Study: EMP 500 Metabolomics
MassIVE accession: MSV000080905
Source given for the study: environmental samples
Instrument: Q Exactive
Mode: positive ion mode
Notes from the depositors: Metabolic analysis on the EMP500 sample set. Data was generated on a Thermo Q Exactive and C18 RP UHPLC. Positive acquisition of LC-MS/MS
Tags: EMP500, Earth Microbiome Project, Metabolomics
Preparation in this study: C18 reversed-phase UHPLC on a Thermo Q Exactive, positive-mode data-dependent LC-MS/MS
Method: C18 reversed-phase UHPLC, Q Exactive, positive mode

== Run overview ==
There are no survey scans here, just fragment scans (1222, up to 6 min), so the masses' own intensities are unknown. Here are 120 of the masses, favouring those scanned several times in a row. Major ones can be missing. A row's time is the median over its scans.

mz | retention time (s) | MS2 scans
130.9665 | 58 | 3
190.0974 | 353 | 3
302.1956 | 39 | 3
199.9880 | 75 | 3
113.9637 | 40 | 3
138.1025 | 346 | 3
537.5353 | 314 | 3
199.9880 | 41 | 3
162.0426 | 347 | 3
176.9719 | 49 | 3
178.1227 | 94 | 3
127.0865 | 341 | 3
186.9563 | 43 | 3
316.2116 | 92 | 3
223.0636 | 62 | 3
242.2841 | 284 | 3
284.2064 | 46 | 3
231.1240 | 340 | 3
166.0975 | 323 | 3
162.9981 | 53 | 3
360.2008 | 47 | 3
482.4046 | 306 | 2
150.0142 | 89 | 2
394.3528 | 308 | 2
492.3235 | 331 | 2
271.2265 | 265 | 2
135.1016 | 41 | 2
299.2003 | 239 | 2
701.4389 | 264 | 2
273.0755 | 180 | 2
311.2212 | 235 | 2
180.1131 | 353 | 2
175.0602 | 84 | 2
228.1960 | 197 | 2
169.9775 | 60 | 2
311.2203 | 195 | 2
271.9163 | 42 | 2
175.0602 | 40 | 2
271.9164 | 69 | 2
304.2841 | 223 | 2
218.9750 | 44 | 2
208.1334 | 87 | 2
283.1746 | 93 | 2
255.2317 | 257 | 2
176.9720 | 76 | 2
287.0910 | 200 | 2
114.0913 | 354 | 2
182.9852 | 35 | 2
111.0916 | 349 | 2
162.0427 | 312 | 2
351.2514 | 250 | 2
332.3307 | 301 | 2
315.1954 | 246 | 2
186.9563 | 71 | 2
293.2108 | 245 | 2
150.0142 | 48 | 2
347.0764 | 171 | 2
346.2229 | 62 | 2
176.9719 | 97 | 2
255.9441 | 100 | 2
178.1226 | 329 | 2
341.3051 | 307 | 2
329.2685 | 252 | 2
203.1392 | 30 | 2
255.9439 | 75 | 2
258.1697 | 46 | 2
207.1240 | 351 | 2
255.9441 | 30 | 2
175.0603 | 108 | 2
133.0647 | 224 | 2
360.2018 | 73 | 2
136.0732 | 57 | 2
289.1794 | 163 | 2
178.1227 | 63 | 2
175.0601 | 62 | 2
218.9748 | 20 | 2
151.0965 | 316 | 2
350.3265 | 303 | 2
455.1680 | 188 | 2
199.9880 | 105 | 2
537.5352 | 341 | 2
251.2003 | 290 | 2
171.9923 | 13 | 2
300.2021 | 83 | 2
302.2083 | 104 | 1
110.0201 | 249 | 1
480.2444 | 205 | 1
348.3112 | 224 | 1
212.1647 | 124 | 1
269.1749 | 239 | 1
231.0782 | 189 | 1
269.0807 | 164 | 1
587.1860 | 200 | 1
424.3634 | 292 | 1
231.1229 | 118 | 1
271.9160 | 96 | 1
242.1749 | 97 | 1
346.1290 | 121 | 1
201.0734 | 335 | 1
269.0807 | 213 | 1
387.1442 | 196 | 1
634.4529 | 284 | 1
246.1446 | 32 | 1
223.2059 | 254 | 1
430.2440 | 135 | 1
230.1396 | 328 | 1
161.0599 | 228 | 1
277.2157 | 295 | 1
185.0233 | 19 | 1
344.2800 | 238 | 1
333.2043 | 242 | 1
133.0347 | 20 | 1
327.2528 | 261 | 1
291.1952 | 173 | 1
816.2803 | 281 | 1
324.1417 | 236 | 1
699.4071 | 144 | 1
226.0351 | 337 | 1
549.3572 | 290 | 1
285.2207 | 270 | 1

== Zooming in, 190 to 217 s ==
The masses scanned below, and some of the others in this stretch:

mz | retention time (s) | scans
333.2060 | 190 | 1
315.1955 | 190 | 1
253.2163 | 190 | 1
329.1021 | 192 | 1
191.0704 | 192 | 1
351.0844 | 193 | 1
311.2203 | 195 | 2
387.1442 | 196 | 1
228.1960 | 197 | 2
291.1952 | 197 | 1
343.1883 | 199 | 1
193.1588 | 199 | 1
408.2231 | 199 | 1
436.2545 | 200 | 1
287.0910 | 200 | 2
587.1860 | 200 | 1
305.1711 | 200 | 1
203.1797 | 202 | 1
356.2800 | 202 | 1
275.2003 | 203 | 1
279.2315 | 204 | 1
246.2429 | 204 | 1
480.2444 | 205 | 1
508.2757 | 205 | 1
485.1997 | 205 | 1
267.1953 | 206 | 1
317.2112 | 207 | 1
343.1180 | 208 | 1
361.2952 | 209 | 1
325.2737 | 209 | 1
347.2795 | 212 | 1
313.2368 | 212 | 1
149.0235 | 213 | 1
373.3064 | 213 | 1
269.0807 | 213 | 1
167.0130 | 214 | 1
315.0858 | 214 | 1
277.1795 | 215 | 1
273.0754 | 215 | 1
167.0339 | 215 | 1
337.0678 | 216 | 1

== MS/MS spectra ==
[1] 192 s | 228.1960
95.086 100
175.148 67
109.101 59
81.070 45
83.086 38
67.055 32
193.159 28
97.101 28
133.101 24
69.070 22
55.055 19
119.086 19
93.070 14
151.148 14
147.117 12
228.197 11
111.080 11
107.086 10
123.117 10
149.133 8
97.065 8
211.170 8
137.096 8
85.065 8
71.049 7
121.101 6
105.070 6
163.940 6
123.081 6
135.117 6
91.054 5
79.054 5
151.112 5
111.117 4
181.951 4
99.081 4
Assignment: Ion formula C13H26NO2+; adduct and structure open. Estimated probability 1.00. Likely class: Fatty Acyls.
Peaks: 55.055 C4H7+ (C9H19NO2 lost) | 67.055 C5H7+ (C8H19NO2 lost) | 69.070 C5H9+ (C8H17NO2 lost) | 71.049 C4H7O+ (C9H19NO lost) | 79.054 C6H7+ | 81.070 C6H9+ (C7H17NO2 lost) | 83.086 C6H11+ (C7H15NO2 lost) | 85.065 C5H9O+ (C8H17NO lost) | 91.054 C7H7+ | 93.070 C7H9+ | 95.086 C7H11+ (C6H15NO2 lost) | 97.065 C6H9O+ (C7H17NO lost) | 97.101 C7H13+ (C6H13NO2 lost) | 99.081 C6H11O+ (C7H15NO lost) | 105.070 C8H9+ | 107.086 C8H11+ | 109.101 C8H13+ (C5H13NO2 lost) | 111.080 C7H11O+ (C6H15NO lost) | 111.117 C8H15+ (C5H11NO2 lost) | 119.086 C9H11+ | 121.101 C9H13+ | 123.081 C8H11O+ | 123.117 C9H15+ (C4H11NO2 lost) | 133.101 C10H13+ | 135.117 C10H15+ | 147.117 C11H15+ | 149.133 C11H17+ | 151.112 C10H15O+ | 151.148 C11H19+ (C2H7NO2 lost) | 175.148 C13H19+ (2 H2O + NH3 lost) | 193.159 C13H21O+ (H2O + NH3 lost) | 211.170 C13H23O2+ (NH3 lost) | 228.197 C13H26NO2+ precursor

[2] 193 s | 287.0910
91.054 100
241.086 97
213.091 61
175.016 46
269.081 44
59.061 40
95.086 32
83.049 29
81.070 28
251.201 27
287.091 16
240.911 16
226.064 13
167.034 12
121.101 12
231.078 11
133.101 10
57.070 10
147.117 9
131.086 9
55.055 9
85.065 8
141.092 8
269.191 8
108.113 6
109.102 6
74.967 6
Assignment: Ion C16H15O5+, likely [M+H]+ of C16H14O5; structure open. Estimated probability 0.92.
Peaks: 55.055 C4H7+ | 57.070 C4H9+ | 81.070 C6H9+ | 83.049 C5H7O+ | 85.065 C5H9O+ | 91.054 C7H7+ (C9H8O5 lost) | 131.086 C10H11+ (C6H4O5 lost) | 167.034 C8H7O4+ (C8H8O lost) | 213.091 C14H13O2+ (C2H2O3 lost) | 226.064 C14H10O3+• | 241.086 C15H13O3+ (CH2O2 lost) | 269.081 C16H13O4+ (H2O lost) | 287.091 C16H15O5+ precursor

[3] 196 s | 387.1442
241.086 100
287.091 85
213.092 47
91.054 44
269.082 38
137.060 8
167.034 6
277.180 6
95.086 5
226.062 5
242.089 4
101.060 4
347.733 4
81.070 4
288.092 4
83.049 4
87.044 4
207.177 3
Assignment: Tentative composition C21H23O7+. Estimated probability 0.77.
Peaks: 91.054 C7H7+ | 95.086 C7H11+ | 101.060 C5H9O2+ | 137.060 C8H9O2+ | 167.034 C8H7O4+ | 213.092 C14H13O2+ (C7H10O5 lost) | 241.086 C15H13O3+ (C6H10O4 lost) | 269.082 C16H13O4+ (C5H10O3 lost) | 287.091 C16H15O5+ (C5H8O2 lost)

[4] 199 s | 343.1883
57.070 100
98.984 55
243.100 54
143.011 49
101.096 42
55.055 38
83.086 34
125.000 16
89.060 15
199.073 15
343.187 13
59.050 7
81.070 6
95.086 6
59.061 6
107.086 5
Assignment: Ion C14H32O7P+, likely [M+H]+ of C14H31O7P; structure open. Estimated probability 0.95. Likely class: Organic phosphoric acids and derivatives.
Peaks: 55.055 C4H7+ | 57.070 C4H9+ | 59.050 C3H7O+ | 81.070 C6H9+ | 83.086 C6H11+ | 89.060 C4H9O2+ | 95.086 C7H11+ | 98.984 H4O4P+ | 101.096 C6H13O+ | 107.086 C8H11+ | 125.000 C2H6O4P+ | 143.011 C2H8O5P+ | 199.073 C6H16O5P+ (C8H16O2 lost) | 243.100 C8H20O6P+ (C6H12O lost) | 343.187 C14H32O7P+ precursor

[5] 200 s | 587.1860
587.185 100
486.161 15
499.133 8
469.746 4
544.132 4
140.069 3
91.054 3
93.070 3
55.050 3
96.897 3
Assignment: By mass alone: 93.070 C7H9+, 91.054 C7H7+.

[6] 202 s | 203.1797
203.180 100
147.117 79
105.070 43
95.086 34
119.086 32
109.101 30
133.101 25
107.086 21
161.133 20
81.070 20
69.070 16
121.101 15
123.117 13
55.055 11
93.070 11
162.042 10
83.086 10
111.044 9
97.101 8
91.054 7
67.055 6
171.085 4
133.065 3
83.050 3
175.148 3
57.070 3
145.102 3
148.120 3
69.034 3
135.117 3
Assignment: Ion formula C15H23+; adduct and structure open. Estimated probability 1.00.
Peaks: 55.055 C4H7+ (C11H16 lost) | 67.055 C5H7+ (C10H16 lost) | 69.070 C5H9+ (C10H14 lost) | 81.070 C6H9+ (C9H14 lost) | 83.086 C6H11+ (C9H12 lost) | 91.054 C7H7+ (C8H16 lost) | 93.070 C7H9+ (C8H14 lost) | 95.086 C7H11+ (C8H12 lost) | 97.101 C7H13+ (C8H10 lost) | 105.070 C8H9+ (C7H14 lost) | 107.086 C8H11+ (C7H12 lost) | 109.101 C8H13+ (C7H10 lost) | 119.086 C9H11+ (C6H12 lost) | 121.101 C9H13+ (C6H10 lost) | 123.117 C9H15+ (C6H8 lost) | 133.101 C10H13+ (C5H10 lost) | 147.117 C11H15+ (C4H8 lost) | 161.133 C12H17+ (C3H6 lost) | 175.148 C13H19+ (C2H4 lost) | 203.180 C15H23+ precursor

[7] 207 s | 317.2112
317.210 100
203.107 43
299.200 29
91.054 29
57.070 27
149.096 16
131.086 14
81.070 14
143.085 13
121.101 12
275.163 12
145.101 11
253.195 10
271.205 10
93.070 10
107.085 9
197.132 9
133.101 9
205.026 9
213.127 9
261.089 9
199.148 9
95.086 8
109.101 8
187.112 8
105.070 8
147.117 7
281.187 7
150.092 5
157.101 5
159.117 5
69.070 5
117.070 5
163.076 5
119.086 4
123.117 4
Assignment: Ion formula C20H29O3+; adduct and structure open. Estimated probability 1.00.
Ranked candidates: 0.20 CC(C)(O)c1ccc2c(c1)CCC1C(C)(C(=O)O)CCCC21C as [M+H]+ | 0.07 CC(C)c1ccc2c(c1)C(O)CC1C(C)(C(=O)O)CCCC21C as [M+H]+ | 0.06 15,18-Dihydroxyabieta-8,11,13-trien-7-one, CC(C)(O)c1ccc2c(c1)C(=O)CC1C(C)(CO)CCCC21C as [M+H]+ | 0.05 CC1(C(=O)O)CCCC2(C)C1CCC13CC(CCC21)C1(CO)OC31 as [M+H-H2O]+ | 0.62 not listed
Peaks: 57.070 C4H9+ | 69.070 C5H9+ | 81.070 C6H9+ | 91.054 C7H7+ | 93.070 C7H9+ | 95.086 C7H11+ | 105.070 C8H9+ | 107.085 C8H11+ | 109.101 C8H13+ | 117.070 C9H9+ | 119.086 C9H11+ (C11H18O3 lost) | 121.101 C9H13+ (C11H16O3 lost) | 123.117 C9H15+ (C11H14O3 lost) | 131.086 C10H11+ (C10H18O3 lost) | 133.101 C10H13+ (C10H16O3 lost) | 143.085 C11H11+ (C9H18O3 lost) | 145.101 C11H13+ (C9H16O3 lost) | 147.117 C11H15+ (C9H14O3 lost) | 149.096 C10H13O+ (C10H16O2 lost) | 157.101 C12H13+ (C8H16O3 lost) | 159.117 C12H15+ (C8H14O3 lost) | 163.076 C10H11O2+ (C10H18O lost) | 187.112 C13H15O+ (C7H14O2 lost) | 197.132 C15H17+ (C5H12O3 lost) | 199.148 C15H19+ (C5H10O3 lost) | 203.107 C13H15O2+ (C7H14O lost) | 213.127 C15H17O+ (C5H12O2 lost) | 253.195 C19H25+ (CH2O2 + H2O lost) | 271.205 C19H27O+ (CH2O2 lost) | 299.200 C20H27O2+ (H2O lost) | 317.210 C20H29O3+ precursor

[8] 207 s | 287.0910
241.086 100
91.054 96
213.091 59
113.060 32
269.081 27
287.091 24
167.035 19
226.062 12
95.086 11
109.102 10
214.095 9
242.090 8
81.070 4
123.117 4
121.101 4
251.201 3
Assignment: Ion formula C16H15O5+; adduct and structure open. Estimated probability 1.00.
Peaks: 81.070 C6H9+ | 91.054 C7H7+ (C9H8O5 lost) | 113.060 C6H9O2+ (C10H6O3 lost) | 167.035 C8H7O4+ (C8H8O lost) | 213.091 C14H13O2+ (C2H2O3 lost) | 226.062 C14H10O3+• | 241.086 C15H13O3+ (CH2O2 lost) | 269.081 C16H13O4+ (H2O lost) | 287.091 C16H15O5+ precursor

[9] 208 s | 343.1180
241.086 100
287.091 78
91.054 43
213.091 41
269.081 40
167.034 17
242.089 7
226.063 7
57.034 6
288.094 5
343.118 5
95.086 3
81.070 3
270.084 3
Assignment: Ion C19H19O6+, likely [M+H]+ of C19H18O6; structure open. Estimated probability 0.98. Likely class: Flavonoids.
Ranked candidates for C19H18O6 [M+H]+: 0.23 CCC(=O)OC1C(=O)c2c(O)cc(OC)cc2OC1c1ccccc1 (in silico) | 0.77 not listed
Peaks: 57.034 C3H5O+ | 91.054 C7H7+ | 167.034 C8H7O4+ (C11H12O2 lost) | 213.091 C14H13O2+ (C5H6O4 lost) | 241.086 C15H13O3+ (C4H6O3 lost) | 269.081 C16H13O4+ (C3H6O2 lost) | 287.091 C16H15O5+ (C3H4O lost) | 343.118 C19H19O6+ precursor

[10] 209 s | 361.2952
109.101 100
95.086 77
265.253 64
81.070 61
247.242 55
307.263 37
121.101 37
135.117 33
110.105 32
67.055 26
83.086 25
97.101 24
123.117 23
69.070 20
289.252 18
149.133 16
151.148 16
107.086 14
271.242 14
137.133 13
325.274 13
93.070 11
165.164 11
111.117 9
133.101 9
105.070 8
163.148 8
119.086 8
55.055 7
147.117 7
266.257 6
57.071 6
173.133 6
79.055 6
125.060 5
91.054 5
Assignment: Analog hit: Nephromopsic acid | CCCCCCCCCCCCCC1OC(=O)C(C)C1C(=O)O | [M+CH3OH+H]+ | delta +2.0157 | +H2. Ion C20H41O5+, neutral C19H36O4. The formula is firmer than the structure.
Peaks: 55.055 C4H7+ | 57.071 C4H9+ | 67.055 C5H7+ | 69.070 C5H9+ | 79.055 C6H7+ | 81.070 C6H9+ | 83.086 C6H11+ | 91.054 C7H7+ | 93.070 C7H9+ | 95.086 C7H11+ | 97.101 C7H13+ | 105.070 C8H9+ | 107.086 C8H11+ | 109.101 C8H13+ | 111.117 C8H15+ | 119.086 C9H11+ | 121.101 C9H13+ | 123.117 C9H15+ | 133.101 C10H13+ | 135.117 C10H15+ | 137.133 C10H17+ | 147.117 C11H15+ | 149.133 C11H17+ | 151.148 C11H19+ | 163.148 C12H19+ | 165.164 C12H21+ | 247.242 C18H31+ | 265.253 C18H33O+ | 307.263 C20H35O2+ (3 H2O lost) | 325.274 C20H37O3+ (2 H2O lost)

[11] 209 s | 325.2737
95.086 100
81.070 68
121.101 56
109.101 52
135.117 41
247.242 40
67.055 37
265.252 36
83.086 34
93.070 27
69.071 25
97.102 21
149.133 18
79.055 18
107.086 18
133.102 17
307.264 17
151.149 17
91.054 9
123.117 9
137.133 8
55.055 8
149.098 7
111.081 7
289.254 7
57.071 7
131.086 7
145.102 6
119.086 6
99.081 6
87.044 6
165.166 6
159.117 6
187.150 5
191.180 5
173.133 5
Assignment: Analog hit: FA 20:3 | [M+H]+ | delta +18.0106 | +H2O. That gives C20H37O3+. Reads as water added: a hydrated form, or a less dehydrated ion of the same compound. The formula is firmer than the structure.
Peaks: 55.055 C4H7+ | 57.071 C4H9+ | 67.055 C5H7+ | 69.071 C5H9+ | 79.055 C6H7+ | 81.070 C6H9+ | 83.086 C6H11+ | 91.054 C7H7+ | 93.070 C7H9+ | 95.086 C7H11+ | 97.102 C7H13+ | 99.081 C6H11O+ | 107.086 C8H11+ | 109.101 C8H13+ | 111.081 C7H11O+ | 119.086 C9H11+ | 121.101 C9H13+ | 123.117 C9H15+ | 131.086 C10H11+ | 133.102 C10H13+ | 135.117 C10H15+ (C10H22O3 lost) | 137.133 C10H17+ (C10H20O3 lost) | 145.102 C11H13+ | 149.133 C11H17+ (C9H20O3 lost) | 151.149 C11H19+ (C9H18O3 lost) | 159.117 C12H15+ | 173.133 C13H17+ | 247.242 C18H31+ (C2H6O3 lost) | 265.252 C18H33O+ (C2H4O2 lost) | 289.254 C20H33O+ (2 H2O lost) | 307.264 C20H35O2+ (H2O lost)

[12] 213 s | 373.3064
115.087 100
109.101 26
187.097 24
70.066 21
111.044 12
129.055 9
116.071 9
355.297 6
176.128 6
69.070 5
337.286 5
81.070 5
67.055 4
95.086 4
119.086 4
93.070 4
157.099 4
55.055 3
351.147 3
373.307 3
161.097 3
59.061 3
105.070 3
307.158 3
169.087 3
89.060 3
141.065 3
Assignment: Ion C20H41N2O4+, likely [M+H]+ of C20H40N2O4; structure open. Estimated probability 0.92. Likely class: Carboxylic acids and derivatives.
Peaks: 69.070 C5H9+ | 70.066 C4H8N+ | 81.070 C6H9+ | 109.101 C8H13+ | 111.044 C6H7O2+ | 115.087 C5H11N2O+ | 116.071 C5H10NO2+ | 129.055 C6H9O3+ | 176.128 C8H18NO3+ (C12H23NO lost) | 187.097 C9H15O4+ (C11H26N2 lost) | 337.286 C20H37N2O2+ (2 H2O lost) | 355.297 C20H39N2O3+ (H2O lost) | 373.307 C20H41N2O4+ precursor

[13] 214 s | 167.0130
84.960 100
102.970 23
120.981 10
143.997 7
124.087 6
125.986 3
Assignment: Likely inorganic or metal-containing ion. Estimated probability 0.80.

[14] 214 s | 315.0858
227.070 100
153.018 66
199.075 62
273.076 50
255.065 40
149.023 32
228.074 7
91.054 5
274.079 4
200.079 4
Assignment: [M+H]+ of C17H14O6, probably CC(=O)OC1C(=O)c2c(O)cc(O)cc2OC1c1ccccc1. Estimated probability 0.86. Likely class: Flavonoids.
Ranked candidates for C17H14O6 [M+H]+: 0.86 CC(=O)OC1C(=O)c2c(O)cc(O)cc2OC1c1ccccc1 | 0.14 not listed
Peaks: 91.054 C7H7+ benzyl/tropylium | 149.023 C8H5O3+ (C9H10O3 lost) | 153.018 C7H5O4+ (C10H10O2 lost) | 199.075 C13H11O2+ (C4H4O4 lost) | 227.070 C14H11O3+ (C3H4O3 lost) | 255.065 C15H11O4+ (C2H4O2 lost) | 273.076 C15H13O5+ (C2H2O lost)

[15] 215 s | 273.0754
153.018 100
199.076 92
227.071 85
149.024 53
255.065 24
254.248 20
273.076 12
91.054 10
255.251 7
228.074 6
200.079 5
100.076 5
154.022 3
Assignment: Ion formula C15H13O5+; adduct and structure open. Estimated probability 1.00. Likely class: Flavonoids.
Peaks: 91.054 C7H7+ (C8H6O5 lost) | 149.024 C8H5O3+ (C7H8O2 lost) | 153.018 C7H5O4+ (C8H8O lost) | 199.076 C13H11O2+ (C2H2O3 lost) | 227.071 C14H11O3+ (CH2O2 lost) | 255.065 C15H11O4+ (H2O lost) | 273.076 C15H13O5+ precursor

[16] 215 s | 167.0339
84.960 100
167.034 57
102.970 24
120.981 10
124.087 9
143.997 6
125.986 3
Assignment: Probably not a sample metabolite as such: calcium adduct ion, CaC3H10N3ONa+. Estimated probability 0.67.

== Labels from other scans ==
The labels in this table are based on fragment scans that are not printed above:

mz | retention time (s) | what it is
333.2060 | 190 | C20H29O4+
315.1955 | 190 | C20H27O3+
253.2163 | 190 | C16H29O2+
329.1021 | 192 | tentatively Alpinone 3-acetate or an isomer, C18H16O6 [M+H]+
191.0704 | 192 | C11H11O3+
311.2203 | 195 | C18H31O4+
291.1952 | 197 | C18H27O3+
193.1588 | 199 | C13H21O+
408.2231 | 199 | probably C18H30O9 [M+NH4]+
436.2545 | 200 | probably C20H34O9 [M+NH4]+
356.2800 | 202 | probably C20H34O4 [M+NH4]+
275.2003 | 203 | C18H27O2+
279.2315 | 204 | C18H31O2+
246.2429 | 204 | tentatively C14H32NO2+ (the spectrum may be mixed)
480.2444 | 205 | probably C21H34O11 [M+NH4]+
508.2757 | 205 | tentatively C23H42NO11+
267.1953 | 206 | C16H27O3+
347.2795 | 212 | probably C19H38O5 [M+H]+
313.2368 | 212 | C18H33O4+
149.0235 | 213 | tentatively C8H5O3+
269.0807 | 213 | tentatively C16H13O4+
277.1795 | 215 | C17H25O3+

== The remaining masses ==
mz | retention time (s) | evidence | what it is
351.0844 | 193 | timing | probably [M+Na]+ of the molecule that gives 329.1021 (tentatively Alpinone 3-acetate or an isomer)
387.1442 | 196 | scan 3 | tentatively C21H23O7+
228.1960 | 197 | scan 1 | C13H26NO2+
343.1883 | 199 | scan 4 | probably C14H31O7P [M+H]+
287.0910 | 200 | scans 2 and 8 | probably C16H14O5 [M+H]+
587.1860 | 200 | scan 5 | unknown
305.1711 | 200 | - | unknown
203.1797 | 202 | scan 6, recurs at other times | C15H23+ (perhaps background, or a peak's tail)
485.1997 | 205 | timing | probably [M+Na]+ of the molecule that gives 480.2444 (C21H34O11)
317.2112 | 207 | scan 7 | C20H29O3+
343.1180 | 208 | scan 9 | probably C19H18O6 [M+H]+
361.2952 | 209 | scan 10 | probably C19H36O4 [M+CH3OH+H]+
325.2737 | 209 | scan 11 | C20H37O3+
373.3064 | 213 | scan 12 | probably C20H40N2O4 [M+H]+
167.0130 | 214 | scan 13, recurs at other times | probably an inorganic or metal-containing ion (perhaps background, or a peak's tail)
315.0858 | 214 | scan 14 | likely CC(=O)OC1C(=O)c2c(O)cc(O)cc2OC1c1ccccc1, C17H14O6 [M+H]+
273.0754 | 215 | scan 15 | C15H13O5+
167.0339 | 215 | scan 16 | probably a calcium adduct ion
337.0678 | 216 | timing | probably [M+Na]+ of the molecule that gives 315.0858 (likely CC(=O)OC1C(=O)c2c(O)cc(O)cc2OC1c1ccccc1)

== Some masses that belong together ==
- At 192 s, 2 masses probably come from one molecule, tentatively Alpinone 3-acetate or an isomer (C18H16O6): 329.1021 [M+H]+ and 351.0844 [M+Na]+.
- At 205 s, 2 masses probably come from one molecule, C21H34O11: 480.2444 [M+NH4]+ and 485.1997 [M+Na]+.
- At 214 s, 2 masses probably come from one molecule, likely CC(=O)OC1C(=O)c2c(O)cc(O)cc2OC1c1ccccc1 (C17H14O6): 315.0858 [M+H]+ and 337.0678 [M+Na]+.